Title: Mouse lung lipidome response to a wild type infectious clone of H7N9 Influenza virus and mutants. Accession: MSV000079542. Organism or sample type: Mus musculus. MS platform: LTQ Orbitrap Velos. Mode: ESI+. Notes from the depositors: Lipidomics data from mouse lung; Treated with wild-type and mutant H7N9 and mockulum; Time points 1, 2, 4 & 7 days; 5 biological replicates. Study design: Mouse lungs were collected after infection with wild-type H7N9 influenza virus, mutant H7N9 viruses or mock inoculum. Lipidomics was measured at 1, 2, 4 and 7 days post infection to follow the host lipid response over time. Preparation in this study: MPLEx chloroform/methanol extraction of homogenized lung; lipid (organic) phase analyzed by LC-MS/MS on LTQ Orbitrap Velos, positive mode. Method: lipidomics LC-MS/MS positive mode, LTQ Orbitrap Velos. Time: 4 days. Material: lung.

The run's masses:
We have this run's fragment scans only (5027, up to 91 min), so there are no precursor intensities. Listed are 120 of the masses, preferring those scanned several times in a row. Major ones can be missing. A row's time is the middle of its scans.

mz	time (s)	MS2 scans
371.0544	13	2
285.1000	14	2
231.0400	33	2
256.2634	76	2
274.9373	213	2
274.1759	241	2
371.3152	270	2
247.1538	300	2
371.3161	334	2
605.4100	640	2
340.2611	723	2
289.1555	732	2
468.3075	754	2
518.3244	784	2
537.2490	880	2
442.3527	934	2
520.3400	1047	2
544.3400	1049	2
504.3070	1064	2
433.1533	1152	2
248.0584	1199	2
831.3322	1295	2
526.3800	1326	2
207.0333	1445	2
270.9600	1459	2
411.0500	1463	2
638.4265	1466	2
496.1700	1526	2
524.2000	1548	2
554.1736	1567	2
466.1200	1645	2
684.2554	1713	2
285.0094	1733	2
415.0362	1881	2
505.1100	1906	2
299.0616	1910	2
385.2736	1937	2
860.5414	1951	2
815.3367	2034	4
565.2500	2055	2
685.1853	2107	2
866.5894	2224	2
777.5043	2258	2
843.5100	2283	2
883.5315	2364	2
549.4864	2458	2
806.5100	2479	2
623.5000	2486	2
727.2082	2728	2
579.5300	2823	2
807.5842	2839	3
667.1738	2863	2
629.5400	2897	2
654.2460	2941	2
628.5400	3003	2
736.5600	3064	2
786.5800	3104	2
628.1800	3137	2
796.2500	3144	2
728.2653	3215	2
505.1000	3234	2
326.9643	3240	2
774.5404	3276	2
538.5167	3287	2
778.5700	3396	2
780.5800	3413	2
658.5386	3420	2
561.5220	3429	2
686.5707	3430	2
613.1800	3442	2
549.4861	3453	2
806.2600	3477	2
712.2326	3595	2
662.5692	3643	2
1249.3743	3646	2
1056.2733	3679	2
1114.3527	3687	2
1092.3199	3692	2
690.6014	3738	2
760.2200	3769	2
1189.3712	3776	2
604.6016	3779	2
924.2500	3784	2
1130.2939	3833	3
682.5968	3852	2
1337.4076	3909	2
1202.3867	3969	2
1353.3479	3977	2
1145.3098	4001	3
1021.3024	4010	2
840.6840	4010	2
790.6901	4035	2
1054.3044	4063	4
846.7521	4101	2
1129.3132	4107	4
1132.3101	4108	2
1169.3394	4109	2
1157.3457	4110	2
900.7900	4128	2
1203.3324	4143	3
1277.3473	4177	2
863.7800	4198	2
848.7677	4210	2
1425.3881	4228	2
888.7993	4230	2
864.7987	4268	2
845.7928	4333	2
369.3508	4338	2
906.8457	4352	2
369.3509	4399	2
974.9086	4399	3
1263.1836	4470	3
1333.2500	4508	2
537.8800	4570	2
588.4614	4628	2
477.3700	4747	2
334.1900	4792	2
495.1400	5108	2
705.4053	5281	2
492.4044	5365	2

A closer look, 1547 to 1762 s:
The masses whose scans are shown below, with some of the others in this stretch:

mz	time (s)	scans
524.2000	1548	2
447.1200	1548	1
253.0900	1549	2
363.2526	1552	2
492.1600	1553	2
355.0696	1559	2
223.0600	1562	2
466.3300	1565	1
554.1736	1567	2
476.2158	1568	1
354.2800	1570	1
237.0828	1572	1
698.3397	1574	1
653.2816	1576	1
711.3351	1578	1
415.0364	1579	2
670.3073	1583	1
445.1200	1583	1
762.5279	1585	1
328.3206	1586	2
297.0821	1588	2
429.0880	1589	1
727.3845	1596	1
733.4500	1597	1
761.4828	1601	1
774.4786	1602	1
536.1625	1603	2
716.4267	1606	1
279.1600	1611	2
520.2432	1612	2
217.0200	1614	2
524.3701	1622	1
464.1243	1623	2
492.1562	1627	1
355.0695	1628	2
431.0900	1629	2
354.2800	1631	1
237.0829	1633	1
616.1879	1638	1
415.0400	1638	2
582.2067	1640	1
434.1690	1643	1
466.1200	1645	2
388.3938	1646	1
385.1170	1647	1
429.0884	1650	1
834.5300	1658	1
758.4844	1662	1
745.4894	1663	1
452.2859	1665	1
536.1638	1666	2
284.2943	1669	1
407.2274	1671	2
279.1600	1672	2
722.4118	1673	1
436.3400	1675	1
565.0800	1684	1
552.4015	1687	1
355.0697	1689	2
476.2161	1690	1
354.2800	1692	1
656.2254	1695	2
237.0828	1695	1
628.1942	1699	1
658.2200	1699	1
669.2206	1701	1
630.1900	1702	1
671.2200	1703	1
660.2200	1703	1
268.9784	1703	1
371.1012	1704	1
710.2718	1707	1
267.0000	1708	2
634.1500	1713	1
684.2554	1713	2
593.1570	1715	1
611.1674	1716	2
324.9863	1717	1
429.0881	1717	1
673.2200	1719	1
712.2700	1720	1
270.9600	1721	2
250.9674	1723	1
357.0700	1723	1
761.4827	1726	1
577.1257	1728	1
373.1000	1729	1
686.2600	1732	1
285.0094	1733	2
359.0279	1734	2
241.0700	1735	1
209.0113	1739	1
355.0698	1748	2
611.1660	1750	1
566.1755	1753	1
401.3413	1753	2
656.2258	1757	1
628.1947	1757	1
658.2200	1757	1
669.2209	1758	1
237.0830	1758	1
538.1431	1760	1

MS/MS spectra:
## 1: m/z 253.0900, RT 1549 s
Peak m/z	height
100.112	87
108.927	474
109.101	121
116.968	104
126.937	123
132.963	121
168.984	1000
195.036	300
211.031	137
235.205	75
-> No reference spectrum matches. No confident formula. By mass alone: 109.101 C8H13+.

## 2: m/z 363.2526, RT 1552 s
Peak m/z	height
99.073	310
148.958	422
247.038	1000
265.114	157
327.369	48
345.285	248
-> Ion formula C22H35O4+; adduct and structure open. A better scan would help confirm this. Some main peaks are unassigned, so the spectrum may be mixed.

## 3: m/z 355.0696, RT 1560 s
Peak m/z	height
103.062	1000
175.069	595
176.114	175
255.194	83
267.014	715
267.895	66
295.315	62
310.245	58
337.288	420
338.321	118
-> Reads as siloxane background ion. A better scan would help confirm this.

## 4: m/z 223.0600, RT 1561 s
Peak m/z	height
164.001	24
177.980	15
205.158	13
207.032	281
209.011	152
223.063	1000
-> Reads as siloxane background ion.

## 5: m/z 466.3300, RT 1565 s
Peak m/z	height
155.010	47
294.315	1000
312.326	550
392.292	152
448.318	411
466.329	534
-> C23H49NO6P+; most likely C23H48NO6P as [M+H]+. No structure assigned. Likely class: Glycerophospholipids.
Peak formulas, by exact mass: 155.010 C3H8O5P+ | 294.315 C20H40N+ (loss of C3H9O6P) | 312.326 C20H42NO+ (loss of C3H7O5P) | 392.292 C20H43NO4P+ (loss of C3H6O2) | 448.318 C23H47NO5P+ (loss of H2O) | 466.329 C23H49NO6P+ precursor

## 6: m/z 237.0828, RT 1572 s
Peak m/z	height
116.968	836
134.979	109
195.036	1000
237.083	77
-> Reads as inorganic or metal-containing ion.

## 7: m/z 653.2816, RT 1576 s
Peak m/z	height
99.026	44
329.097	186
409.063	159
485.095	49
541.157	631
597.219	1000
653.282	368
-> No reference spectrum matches. Formula candidates: C36H42N2NaO8+ 0.19. Neutral losses: C4H8 to 597.219.

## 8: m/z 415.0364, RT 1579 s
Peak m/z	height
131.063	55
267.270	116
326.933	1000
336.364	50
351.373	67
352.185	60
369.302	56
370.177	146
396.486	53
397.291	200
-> Reads as inorganic or metal-containing ion. A better scan would help confirm this.

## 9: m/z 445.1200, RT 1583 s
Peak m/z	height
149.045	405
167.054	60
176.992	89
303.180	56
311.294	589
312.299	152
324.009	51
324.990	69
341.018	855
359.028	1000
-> Reads as siloxane background ion.

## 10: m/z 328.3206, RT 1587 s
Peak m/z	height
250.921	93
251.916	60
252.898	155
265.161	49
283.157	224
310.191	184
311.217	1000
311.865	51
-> Ion formula C20H42NO2+; adduct and structure open. Some main peaks are unassigned, so the spectrum may be mixed.

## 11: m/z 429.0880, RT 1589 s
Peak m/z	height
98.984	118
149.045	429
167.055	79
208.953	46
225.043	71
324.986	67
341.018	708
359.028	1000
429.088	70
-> Reads as siloxane background ion.

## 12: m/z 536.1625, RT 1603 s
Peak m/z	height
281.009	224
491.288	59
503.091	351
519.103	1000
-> Reads as siloxane background ion. A better scan would help confirm this.

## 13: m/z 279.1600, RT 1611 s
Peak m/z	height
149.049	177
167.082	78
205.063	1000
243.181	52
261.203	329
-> Ion formula C16H23O4+; adduct and structure open. A better scan would help confirm this. Some main peaks are unassigned, so the spectrum may be mixed.

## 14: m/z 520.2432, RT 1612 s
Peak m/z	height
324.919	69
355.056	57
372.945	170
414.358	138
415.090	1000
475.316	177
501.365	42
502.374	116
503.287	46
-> Reads as siloxane background ion. A better scan would help confirm this.

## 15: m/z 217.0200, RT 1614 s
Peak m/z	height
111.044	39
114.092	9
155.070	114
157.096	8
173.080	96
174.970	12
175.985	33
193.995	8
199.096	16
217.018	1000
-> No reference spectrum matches. No confident formula.

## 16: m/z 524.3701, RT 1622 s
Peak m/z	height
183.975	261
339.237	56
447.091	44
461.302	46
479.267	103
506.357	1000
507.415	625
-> Ion formula C26H55NO7P+; adduct and structure open. A better scan would help confirm this.

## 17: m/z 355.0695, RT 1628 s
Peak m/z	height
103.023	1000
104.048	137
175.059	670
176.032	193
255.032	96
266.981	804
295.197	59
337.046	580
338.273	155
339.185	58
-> Reads as siloxane background ion. A better scan would help confirm this.

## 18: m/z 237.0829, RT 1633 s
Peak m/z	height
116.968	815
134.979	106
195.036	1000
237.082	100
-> Reads as inorganic or metal-containing ion.

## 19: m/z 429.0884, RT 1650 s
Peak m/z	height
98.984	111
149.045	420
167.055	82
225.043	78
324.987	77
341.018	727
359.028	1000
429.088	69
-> Reads as siloxane background ion.

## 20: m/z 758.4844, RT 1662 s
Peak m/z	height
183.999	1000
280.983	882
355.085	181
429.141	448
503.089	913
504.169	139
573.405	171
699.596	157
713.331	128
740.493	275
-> Best ion formula, uncertain: C44H64N5O6+. Another ion of the same compound would help confirm this. Some main peaks are unassigned, so the spectrum may be mixed.

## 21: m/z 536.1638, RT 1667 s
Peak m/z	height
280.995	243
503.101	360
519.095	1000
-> Reads as siloxane background ion. A better scan would help confirm this.

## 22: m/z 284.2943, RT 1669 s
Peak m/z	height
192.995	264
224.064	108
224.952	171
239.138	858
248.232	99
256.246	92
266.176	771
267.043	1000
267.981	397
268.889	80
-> Best ion formula, uncertain: C18H38NO+. Some main peaks are unassigned, so the spectrum may be mixed.

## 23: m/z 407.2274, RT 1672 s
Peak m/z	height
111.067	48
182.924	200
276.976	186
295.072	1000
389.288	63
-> Ion formula C20H39O4S2+; adduct and structure open. A better scan would help confirm this. Some main peaks are unassigned, so the spectrum may be mixed.

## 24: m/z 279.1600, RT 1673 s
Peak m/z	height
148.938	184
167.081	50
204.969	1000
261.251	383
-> Ion formula C16H23O4+; adduct and structure open. A better scan would help confirm this. Some main peaks are unassigned, so the spectrum may be mixed.

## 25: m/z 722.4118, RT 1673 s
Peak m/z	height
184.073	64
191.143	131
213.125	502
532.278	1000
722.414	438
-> C42H57N3NaO6+; most likely C42H57N3O6 as [M+Na]+. No structure assigned. Likely class: Benzene and substituted derivatives.
Peak formulas, by exact mass: 191.143 C13H19O+ | 213.125 C13H18NaO+ | 532.278 C29H39N3NaO5+ (loss of C13H18O) | 722.414 C42H57N3NaO6+ precursor

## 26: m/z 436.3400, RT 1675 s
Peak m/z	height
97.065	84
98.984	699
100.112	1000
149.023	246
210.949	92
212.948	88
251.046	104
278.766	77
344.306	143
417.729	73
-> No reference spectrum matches. No confident formula. By mass alone: 100.112 C6H14N+, 97.065 C6H9O+.

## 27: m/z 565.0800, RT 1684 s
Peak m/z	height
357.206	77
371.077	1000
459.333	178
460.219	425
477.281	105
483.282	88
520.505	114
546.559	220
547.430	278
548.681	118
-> [M+H]+ of C16H26N2O16P2; a weak lead is dTDP-D-glucose, Cc1cn(C2CC(O)C(COP(=O)(O)OP(=O)(O)OC3OC(CO)C(O)C(O)C3O)O2)c(=O)[nH]c1=O or something close to it. Some main peaks are unassigned, so the spectrum may be mixed.

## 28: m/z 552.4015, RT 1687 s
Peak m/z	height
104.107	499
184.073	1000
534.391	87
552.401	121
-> LPC 20:0, C28H58NO7P, [M+H]+; lysophosphatidylcholine by its class-specific fragments. Branching and the place of the chain on the backbone are not determined.
Peak formulas, by exact mass: 104.107 C5H14NO+ | 184.073 C5H15NO4P+ | 534.391 C28H57NO6P+ (loss of H2O) | 552.401 C28H59NO7P+ precursor

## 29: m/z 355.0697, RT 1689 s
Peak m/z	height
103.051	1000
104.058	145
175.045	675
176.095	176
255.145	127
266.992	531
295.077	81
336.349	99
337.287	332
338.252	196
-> Reads as siloxane background ion. A better scan would help confirm this.

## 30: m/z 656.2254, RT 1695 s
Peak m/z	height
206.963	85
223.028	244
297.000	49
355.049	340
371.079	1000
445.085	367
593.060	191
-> Reads as siloxane background ion. A better scan would help confirm this.

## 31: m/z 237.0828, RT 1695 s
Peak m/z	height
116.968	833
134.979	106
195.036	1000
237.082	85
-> Reads as inorganic or metal-containing ion.

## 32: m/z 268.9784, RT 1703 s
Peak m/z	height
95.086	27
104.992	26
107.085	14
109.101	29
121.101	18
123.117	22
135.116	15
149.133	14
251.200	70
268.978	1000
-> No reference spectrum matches. No confident formula.

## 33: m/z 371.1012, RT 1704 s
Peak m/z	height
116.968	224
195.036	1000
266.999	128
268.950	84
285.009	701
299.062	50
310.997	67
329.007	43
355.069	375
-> Reads as siloxane background ion.

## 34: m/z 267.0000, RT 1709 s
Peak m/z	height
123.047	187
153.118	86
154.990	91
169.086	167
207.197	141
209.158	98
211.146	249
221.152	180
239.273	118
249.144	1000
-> Reads as inorganic or metal-containing ion. A better scan would help confirm this.

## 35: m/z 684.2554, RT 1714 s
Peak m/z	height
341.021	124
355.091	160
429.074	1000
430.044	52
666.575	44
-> Reads as siloxane background ion. A better scan would help confirm this.

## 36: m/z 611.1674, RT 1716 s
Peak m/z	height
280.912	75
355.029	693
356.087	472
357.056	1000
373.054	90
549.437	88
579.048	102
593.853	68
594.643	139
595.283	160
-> Reads as siloxane background ion. A better scan would help confirm this.

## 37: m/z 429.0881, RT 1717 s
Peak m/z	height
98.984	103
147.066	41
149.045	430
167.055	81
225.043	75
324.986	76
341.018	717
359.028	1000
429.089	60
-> Reads as siloxane background ion.

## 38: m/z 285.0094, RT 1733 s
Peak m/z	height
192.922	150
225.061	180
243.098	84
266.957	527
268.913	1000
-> Reads as inorganic or metal-containing ion. A better scan would help confirm this.

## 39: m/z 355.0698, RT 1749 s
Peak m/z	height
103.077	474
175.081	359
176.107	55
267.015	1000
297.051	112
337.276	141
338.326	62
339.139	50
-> Reads as siloxane background ion. A better scan would help confirm this.

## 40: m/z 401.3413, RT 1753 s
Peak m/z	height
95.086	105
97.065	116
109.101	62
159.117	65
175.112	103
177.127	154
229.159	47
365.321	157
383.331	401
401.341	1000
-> [M+H]+ of C27H44O2; a weak lead is 7-alpha-hydroxy-4-cholesten-3-one, CC(C)CCCC(C)C1CCC2C3C(O)CC4=CC(=O)CCC4(C)C3CCC12C or something close to it. Likely class: Steroids and steroid derivatives.
Candidates for C27H44O2 [M+H]+, with the chance of each: 7-alpha-hydroxy-4-cholesten-3-one, CC(C)CCCC(C)C1CCC2C3C(O)CC4=CC(=O)CCC4(C)C3CCC12C (34%) | CC(C)CCCC(C)C1CC(O)C2C3CC=C4CC(=O)CCC4(C)C3CCC12C (14%) | CC(C)CCCC(C)C1CCC2C3CCC4=CC(=O)CCC4(C)C3C(O)CC12C (6%) | CC(C)CCCC(C)C1CCC2C3=CCC4(O)CC(=O)CCC4(C)C3CCC21C (in silico) (3%) | none of these (43%)
Peak formulas, by exact mass: 95.086 C7H11+ | 97.065 C6H9O+ | 109.101 C8H13+ | 159.117 C12H15+ | 175.112 C12H15O+ | 177.127 C12H17O+ | 229.159 C16H21O+ (loss of C11H24O) | 365.321 C27H41+ (loss of 2 H2O) | 383.331 C27H43O+ (loss of H2O) | 401.341 C27H45O2+ precursor

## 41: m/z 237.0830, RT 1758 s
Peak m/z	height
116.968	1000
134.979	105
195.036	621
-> Reads as inorganic or metal-containing ion.

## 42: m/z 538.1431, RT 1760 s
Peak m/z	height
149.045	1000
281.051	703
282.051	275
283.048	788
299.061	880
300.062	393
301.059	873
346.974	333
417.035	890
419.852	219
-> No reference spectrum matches. No confident formula.

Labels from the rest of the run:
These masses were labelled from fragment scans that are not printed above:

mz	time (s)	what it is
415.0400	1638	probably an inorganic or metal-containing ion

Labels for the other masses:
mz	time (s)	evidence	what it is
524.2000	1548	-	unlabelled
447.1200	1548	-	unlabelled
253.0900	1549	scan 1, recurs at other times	unlabelled (perhaps background, or a peak's tail)
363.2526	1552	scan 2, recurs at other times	probably C22H35O4+ (the spectrum may be mixed) (perhaps background, or a peak's tail)
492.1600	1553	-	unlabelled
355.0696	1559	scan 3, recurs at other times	probably a siloxane background ion (perhaps background, or a peak's tail)
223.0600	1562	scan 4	probably a siloxane background ion
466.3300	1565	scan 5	probably C23H48NO6P [M+H]+
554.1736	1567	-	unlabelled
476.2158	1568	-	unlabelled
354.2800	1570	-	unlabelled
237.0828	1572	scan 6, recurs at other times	probably an inorganic or metal-containing ion (perhaps background, or a peak's tail)
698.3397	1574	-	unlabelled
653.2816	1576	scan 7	unlabelled
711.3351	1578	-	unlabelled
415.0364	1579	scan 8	probably an inorganic or metal-containing ion
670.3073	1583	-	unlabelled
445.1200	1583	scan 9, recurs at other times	probably a siloxane background ion (perhaps background, or a peak's tail)
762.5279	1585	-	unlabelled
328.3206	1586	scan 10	probably C20H42NO2+ (the spectrum may be mixed)
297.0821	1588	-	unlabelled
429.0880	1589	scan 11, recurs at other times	probably a siloxane background ion (perhaps background, or a peak's tail)
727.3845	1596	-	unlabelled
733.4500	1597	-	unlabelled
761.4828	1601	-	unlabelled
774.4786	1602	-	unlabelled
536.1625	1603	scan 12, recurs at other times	probably a siloxane background ion (perhaps background, or a peak's tail)
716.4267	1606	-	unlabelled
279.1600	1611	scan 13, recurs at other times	probably C16H23O4+ (the spectrum may be mixed) (perhaps background, or a peak's tail)
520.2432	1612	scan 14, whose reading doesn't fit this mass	unlabelled
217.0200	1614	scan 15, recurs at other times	unlabelled (perhaps background, or a peak's tail)
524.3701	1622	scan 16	probably C26H55NO7P+
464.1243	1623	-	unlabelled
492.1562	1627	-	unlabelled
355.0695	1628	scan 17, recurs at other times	probably a siloxane background ion (perhaps background, or a peak's tail)
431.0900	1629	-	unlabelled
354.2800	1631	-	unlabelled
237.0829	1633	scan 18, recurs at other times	probably an inorganic or metal-containing ion (perhaps background, or a peak's tail)
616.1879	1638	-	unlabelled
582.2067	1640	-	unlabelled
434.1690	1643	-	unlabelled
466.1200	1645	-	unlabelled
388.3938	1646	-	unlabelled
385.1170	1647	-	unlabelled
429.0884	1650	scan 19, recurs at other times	probably a siloxane background ion (perhaps background, or a peak's tail)
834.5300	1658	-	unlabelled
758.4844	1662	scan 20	tentatively C44H64N5O6+ (the spectrum may be mixed)
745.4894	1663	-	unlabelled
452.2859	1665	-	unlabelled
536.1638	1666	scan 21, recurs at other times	probably a siloxane background ion (perhaps background, or a peak's tail)
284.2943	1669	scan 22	tentatively C18H38NO+ (the spectrum may be mixed)
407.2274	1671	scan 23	probably C20H39O4S2+ (the spectrum may be mixed)
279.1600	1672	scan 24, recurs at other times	probably C16H23O4+ (the spectrum may be mixed) (perhaps background, or a peak's tail)
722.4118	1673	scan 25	probably C42H57N3O6 [M+Na]+
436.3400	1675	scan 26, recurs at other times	unlabelled (perhaps background, or a peak's tail)
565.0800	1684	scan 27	tentatively dTDP-D-glucose or an isomer, C16H26N2O16P2 [M+H]+ (the spectrum may be mixed)
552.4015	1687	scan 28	LPC 20:0, C28H58NO7P [M+H]+
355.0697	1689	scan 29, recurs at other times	probably a siloxane background ion (perhaps background, or a peak's tail)
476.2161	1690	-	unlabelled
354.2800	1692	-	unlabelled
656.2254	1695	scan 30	probably a siloxane background ion
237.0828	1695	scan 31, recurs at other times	probably an inorganic or metal-containing ion (perhaps background, or a peak's tail)
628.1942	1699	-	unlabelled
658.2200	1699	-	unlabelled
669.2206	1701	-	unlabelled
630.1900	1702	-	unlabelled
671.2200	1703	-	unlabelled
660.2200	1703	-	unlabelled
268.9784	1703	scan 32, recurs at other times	unlabelled (perhaps background, or a peak's tail)
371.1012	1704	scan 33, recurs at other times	probably a siloxane background ion (perhaps background, or a peak's tail)
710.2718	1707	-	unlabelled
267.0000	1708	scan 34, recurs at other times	probably an inorganic or metal-containing ion (perhaps background, or a peak's tail)
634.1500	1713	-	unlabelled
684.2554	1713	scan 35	probably a siloxane background ion
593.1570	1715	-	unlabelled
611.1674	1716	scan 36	probably a siloxane background ion
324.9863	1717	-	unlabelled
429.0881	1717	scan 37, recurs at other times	probably a siloxane background ion (perhaps background, or a peak's tail)
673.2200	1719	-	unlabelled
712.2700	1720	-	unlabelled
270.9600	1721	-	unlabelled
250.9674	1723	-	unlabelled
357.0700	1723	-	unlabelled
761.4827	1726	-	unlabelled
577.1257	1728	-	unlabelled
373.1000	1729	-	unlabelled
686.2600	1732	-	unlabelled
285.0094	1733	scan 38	probably an inorganic or metal-containing ion
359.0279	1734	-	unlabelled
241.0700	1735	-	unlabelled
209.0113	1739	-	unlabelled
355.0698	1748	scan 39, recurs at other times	probably a siloxane background ion (perhaps background, or a peak's tail)
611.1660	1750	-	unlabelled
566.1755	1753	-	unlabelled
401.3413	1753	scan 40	tentatively 7-alpha-hydroxy-4-cholesten-3-one or an isomer, C27H44O2 [M+H]+
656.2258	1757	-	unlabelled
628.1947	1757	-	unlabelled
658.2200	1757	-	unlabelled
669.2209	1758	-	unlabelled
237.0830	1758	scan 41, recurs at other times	probably an inorganic or metal-containing ion (perhaps background, or a peak's tail)
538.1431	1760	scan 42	unlabelled